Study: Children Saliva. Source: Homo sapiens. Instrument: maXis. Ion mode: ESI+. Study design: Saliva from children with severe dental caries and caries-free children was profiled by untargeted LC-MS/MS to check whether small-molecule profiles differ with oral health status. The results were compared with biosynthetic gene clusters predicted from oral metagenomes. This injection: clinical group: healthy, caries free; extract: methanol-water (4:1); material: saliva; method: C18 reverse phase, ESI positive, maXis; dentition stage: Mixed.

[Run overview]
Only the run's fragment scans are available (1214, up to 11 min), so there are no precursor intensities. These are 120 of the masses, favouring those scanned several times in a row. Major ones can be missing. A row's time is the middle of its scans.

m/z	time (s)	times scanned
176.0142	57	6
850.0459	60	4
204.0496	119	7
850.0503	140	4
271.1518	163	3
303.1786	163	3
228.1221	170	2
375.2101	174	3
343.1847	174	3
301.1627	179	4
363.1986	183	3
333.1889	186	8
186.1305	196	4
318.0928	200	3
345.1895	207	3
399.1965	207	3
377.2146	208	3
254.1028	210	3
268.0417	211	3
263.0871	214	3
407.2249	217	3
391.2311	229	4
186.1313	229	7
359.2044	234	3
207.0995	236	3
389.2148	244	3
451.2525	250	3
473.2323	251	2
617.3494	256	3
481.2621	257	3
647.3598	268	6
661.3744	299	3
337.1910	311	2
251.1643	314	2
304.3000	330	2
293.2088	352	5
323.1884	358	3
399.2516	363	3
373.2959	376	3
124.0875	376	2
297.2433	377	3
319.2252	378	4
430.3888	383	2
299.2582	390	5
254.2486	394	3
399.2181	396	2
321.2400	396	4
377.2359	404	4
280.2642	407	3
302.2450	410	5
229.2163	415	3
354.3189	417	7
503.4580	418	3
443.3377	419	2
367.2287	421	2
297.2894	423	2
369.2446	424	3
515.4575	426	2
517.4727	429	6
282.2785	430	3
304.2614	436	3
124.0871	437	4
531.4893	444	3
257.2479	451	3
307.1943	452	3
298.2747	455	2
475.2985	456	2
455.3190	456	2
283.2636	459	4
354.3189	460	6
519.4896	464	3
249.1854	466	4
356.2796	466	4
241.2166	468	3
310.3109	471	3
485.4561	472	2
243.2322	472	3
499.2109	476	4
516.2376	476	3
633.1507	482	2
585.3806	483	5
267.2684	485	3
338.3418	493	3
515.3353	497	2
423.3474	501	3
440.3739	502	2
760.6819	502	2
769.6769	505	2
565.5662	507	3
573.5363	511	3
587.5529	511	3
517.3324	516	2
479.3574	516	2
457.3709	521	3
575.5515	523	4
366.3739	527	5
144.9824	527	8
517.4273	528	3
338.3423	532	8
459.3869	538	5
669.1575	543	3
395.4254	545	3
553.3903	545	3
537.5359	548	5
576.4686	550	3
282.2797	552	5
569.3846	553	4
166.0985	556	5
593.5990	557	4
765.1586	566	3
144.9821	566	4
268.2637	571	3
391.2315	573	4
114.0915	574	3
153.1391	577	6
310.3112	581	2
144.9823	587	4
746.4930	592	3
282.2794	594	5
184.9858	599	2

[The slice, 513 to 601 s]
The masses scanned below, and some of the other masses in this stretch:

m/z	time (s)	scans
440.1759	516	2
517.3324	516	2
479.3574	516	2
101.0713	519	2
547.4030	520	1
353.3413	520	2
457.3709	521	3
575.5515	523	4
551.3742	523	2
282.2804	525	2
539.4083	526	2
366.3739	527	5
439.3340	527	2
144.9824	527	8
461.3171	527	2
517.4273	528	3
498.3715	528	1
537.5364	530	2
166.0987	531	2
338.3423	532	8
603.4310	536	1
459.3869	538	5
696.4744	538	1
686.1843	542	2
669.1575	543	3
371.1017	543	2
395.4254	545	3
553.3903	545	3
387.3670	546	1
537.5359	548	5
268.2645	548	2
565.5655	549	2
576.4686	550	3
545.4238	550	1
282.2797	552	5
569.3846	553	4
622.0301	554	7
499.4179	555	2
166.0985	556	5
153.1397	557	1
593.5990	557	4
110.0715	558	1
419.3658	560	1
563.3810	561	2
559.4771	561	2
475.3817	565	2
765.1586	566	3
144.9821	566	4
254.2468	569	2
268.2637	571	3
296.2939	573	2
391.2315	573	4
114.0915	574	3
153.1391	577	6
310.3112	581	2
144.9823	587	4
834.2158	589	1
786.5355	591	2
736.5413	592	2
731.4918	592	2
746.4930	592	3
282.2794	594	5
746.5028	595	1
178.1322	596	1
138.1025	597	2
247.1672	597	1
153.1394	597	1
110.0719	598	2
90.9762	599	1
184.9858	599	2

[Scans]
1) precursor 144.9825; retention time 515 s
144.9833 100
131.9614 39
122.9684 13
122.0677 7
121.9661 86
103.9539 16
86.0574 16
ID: Probably not a sample metabolite as such: iron adduct ion, FeC3H7NO2+.

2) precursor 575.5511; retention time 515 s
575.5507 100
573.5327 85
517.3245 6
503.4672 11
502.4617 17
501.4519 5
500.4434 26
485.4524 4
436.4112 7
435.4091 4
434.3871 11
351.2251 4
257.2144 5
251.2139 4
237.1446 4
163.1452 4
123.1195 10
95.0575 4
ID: Tentative formulas, best first: C37H71N2O2+ 0.11. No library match.

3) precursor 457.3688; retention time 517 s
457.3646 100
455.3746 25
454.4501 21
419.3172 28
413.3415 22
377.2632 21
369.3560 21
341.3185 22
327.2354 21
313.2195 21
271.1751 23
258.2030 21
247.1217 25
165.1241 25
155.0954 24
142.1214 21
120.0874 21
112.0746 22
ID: Best ion formula, uncertain: C30H49O3+. This scan alone may not settle the call. Some main peaks are unassigned, so the spectrum may be mixed.

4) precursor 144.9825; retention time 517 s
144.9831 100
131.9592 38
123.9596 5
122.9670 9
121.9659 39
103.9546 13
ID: Reads as inorganic or metal-containing ion.

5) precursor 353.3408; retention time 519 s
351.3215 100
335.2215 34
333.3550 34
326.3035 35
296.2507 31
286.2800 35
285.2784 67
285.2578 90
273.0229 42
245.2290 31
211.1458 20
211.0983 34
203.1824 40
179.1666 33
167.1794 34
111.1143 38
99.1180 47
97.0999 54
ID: Precursor loses C5H8 to 285.2784. By mass alone: 167.1794 C12H23+. Formula: undetermined. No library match.

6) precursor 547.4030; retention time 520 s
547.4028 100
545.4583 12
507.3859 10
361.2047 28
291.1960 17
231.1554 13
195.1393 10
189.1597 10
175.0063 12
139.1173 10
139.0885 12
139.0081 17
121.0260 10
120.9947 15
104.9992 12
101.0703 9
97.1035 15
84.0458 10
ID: Best ion formula, uncertain: C30H59O6S+. This scan alone may not settle the call.

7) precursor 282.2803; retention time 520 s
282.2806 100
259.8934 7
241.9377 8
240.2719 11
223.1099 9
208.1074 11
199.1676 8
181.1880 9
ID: Best ion formula, uncertain: C18H36NO+.

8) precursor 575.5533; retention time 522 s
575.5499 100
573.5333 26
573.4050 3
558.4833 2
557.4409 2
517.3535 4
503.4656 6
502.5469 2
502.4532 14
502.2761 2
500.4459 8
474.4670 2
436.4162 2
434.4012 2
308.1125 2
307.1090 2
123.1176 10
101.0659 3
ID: By mass alone: 123.1176 C9H15+. Formula: undetermined. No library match.

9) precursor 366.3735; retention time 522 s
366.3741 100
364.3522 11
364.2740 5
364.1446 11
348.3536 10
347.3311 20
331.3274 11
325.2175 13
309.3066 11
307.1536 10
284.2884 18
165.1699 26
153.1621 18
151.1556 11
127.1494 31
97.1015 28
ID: Best ion formula, uncertain: C24H48NO+.

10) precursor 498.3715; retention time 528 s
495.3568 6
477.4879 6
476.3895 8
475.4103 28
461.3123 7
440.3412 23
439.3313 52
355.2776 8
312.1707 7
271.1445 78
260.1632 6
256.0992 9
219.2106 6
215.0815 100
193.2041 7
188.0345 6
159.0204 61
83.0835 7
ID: Tentative formulas, best first: C28H53NO4P+ 0.67. Top candidate: [M+H]+ of C28H52NO4P. If C28H53NO4P+: peaks explained: 439.3313 C26H48O3P+, 312.1707 C16H27NO3P+, 271.1445 C14H24O3P+, 219.2106 C16H27+, 215.0815 C10H16O3P+, 159.0204 C6H8O3P+. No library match.

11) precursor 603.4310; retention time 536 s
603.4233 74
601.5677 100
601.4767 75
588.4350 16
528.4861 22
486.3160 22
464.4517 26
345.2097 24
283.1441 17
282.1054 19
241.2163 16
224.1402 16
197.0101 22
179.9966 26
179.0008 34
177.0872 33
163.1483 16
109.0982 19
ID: By mass alone: 163.1483 C12H19+. Formula: undetermined. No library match.

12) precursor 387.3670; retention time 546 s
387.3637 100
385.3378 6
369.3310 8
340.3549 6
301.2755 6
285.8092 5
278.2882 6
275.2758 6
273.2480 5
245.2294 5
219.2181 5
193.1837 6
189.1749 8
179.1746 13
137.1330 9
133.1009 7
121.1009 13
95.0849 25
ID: By mass alone: 137.1330 C10H17+, 133.1009 C10H13+, 121.1009 C9H13+, 95.0849 C7H11+. Formula: undetermined. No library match.

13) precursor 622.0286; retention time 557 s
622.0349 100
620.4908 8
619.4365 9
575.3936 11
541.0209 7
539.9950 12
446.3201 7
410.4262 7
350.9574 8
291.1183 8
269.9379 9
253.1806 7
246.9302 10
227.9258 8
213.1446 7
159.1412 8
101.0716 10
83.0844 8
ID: By mass alone: 101.0716 C4H9N2O+, 83.0844 C6H11+. Formula: undetermined. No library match.

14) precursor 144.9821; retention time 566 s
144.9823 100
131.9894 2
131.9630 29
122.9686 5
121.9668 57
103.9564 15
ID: Reads as inorganic or metal-containing ion.

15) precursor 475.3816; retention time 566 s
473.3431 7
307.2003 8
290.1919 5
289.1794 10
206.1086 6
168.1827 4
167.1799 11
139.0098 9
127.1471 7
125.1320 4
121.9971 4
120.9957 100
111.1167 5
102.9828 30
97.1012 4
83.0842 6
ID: By mass alone: 167.1799 C12H23+, 127.1471 C9H19+, 111.1167 C8H15+. Formula: undetermined. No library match.

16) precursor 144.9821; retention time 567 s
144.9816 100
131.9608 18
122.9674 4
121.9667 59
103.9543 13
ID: Probably not a sample metabolite as such: iron adduct ion, FeC3H7NO2+. This scan alone may not settle the call.

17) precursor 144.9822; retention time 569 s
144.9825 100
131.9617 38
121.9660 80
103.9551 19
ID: Reads as inorganic or metal-containing ion.

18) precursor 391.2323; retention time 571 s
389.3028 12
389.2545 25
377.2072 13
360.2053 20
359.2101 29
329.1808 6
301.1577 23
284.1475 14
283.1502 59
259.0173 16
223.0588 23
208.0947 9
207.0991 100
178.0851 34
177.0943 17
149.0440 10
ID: Likely Hexa(methoxymethyl)melamine, COCN(COC)c1nc(N(COC)COC)nc(N(COC)COC)n1 (C15H30N6O6, [M+H]+).
Possible structures for C15H30N6O6 [M+H]+ (probability): Hexa(methoxymethyl)melamine, COCN(COC)c1nc(N(COC)COC)nc(N(COC)COC)n1: 0.83; none of these: 0.17
Peak assignments: 149.0440: C5H9O5+; 207.0991: C8H11N6O+; 329.1808: C14H25N4O5+ loss of CH6N2O

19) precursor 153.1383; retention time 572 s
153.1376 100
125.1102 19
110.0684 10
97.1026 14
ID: Best ion formula, uncertain: C9H17N2+. This scan alone may not settle the call.

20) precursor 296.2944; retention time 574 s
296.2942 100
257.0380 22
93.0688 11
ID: Best ion formula, uncertain: C19H38NO+. This scan alone may not settle the call.

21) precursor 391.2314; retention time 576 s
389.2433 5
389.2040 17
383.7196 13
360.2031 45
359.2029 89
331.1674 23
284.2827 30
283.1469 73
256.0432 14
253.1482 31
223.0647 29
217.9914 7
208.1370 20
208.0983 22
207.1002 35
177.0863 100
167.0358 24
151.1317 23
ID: Likely Hexa(methoxymethyl)melamine, COCN(COC)c1nc(N(COC)COC)nc(N(COC)COC)n1 (C15H30N6O6, [M+H]+). Class: Organonitrogen compounds.
Possible structures for C15H30N6O6 [M+H]+ (probability): Hexa(methoxymethyl)melamine, COCN(COC)c1nc(N(COC)COC)nc(N(COC)COC)n1: 0.83; none of these: 0.17
Peak assignments: 177.0863: C6H13N2O4+; 359.2029: C14H27N6O5+ loss of CH4O

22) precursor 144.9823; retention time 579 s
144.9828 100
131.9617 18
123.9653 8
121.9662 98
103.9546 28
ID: Probably not a sample metabolite as such: iron adduct ion, FeC3H7NO2+. This scan alone may not settle the call.

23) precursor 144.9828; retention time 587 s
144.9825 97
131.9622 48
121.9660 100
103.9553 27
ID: Reads as inorganic or metal-containing ion.

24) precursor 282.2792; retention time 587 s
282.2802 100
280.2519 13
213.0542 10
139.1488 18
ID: Ion formula C18H36NO+; adduct and structure open.

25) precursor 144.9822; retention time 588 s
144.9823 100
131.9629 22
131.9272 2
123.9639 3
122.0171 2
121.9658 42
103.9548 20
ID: Reads as inorganic or metal-containing ion.

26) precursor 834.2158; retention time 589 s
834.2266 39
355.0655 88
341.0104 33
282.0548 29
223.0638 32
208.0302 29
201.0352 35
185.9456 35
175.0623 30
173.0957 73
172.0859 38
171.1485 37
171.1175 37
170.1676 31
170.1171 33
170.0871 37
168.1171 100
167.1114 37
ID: By mass alone: 171.1175 C13H15+. Formula: undetermined. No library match.

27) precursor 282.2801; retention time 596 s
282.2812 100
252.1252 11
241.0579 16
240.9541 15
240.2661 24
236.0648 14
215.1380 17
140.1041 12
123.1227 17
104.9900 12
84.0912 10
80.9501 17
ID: Best ion formula, uncertain: C18H36NO+.

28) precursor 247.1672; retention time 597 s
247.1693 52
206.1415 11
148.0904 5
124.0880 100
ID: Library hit: O=C(O)C(CCC(=O)O)NC1CCCCC1; C11H19NO4; [M+NH4]+. The isomer CC(=O)OCC(NC1CCCCC1)C(=O)O fits about as well.

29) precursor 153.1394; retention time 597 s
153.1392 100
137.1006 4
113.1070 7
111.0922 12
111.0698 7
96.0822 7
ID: Ion formula C9H17N2+; adduct and structure open.
Peak assignments: 111.0922: C6H11N2+ loss of C3H6; 113.1070: C6H13N2+ loss of C3H4; 153.1392: C9H17N2+ precursor

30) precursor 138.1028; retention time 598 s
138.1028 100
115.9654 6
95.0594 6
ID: C7H12N3+; most likely C7H11N3 as [M+H]+. No structure assigned.

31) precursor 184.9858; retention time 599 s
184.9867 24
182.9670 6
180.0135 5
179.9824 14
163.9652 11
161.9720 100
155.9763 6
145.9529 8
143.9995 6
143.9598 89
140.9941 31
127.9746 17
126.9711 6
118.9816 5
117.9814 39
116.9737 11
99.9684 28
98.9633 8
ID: Reads as inorganic or metal-containing ion.

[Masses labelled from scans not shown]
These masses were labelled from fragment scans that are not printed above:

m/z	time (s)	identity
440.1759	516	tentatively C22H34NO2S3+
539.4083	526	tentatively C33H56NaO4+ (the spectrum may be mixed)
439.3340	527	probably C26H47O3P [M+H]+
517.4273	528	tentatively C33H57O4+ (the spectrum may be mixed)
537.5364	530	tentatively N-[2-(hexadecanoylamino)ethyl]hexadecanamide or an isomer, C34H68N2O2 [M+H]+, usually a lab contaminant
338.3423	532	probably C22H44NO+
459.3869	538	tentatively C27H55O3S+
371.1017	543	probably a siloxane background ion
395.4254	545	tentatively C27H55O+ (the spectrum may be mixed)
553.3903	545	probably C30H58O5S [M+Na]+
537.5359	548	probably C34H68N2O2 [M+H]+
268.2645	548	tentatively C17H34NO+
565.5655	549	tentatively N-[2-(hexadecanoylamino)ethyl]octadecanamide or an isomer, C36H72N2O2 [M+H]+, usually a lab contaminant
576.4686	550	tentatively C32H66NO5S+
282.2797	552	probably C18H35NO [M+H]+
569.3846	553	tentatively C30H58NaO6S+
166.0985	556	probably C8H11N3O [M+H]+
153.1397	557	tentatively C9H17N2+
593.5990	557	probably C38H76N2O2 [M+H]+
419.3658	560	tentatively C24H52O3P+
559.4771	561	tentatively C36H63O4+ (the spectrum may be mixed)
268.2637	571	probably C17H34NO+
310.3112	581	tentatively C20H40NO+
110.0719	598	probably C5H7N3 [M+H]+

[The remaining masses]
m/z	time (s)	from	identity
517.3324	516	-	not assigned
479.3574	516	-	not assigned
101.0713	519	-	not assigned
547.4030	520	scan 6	tentatively C30H59O6S+
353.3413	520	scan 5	not assigned
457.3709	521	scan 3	tentatively C30H49O3+ (the spectrum may be mixed)
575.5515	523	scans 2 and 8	not assigned
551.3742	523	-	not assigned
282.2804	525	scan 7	tentatively C18H36NO+
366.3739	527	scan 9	tentatively C24H48NO+
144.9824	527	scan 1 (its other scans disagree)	probably an iron adduct ion
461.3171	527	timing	probably [M+Na]+ of the molecule that gives 439.3340 (C26H47O3P)
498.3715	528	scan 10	not assigned
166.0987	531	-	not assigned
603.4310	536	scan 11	not assigned
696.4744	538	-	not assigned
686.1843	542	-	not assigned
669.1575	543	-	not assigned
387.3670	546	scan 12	not assigned
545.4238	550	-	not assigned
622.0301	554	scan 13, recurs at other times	not assigned (perhaps background, or a peak's tail)
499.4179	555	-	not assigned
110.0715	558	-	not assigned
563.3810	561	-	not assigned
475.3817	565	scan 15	not assigned
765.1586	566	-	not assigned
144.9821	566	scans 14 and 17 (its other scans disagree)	probably an inorganic or metal-containing ion
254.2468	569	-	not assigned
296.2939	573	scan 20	tentatively C19H38NO+
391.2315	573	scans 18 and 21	likely Hexa(methoxymethyl)melamine, C15H30N6O6 [M+H]+, usually a lab contaminant
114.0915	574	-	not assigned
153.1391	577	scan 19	tentatively C9H17N2+
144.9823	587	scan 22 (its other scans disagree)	probably an iron adduct ion
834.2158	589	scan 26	not assigned
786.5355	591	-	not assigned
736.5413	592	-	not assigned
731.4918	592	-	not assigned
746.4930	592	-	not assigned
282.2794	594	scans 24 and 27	probably C18H36NO+
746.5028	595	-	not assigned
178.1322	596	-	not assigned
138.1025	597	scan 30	probably C7H11N3 [M+H]+
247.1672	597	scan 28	putatively O=C(O)CCC(NC1CCCCC1)C(=O)O or an isomer, C11H19NO4 [M+NH4]+
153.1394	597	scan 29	C9H17N2+
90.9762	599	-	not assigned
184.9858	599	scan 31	probably an inorganic or metal-containing ion

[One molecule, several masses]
- At 527 s, 2 masses probably come from one molecule, C26H47O3P: 439.3340 [M+H]+ and 461.3171 [M+Na]+.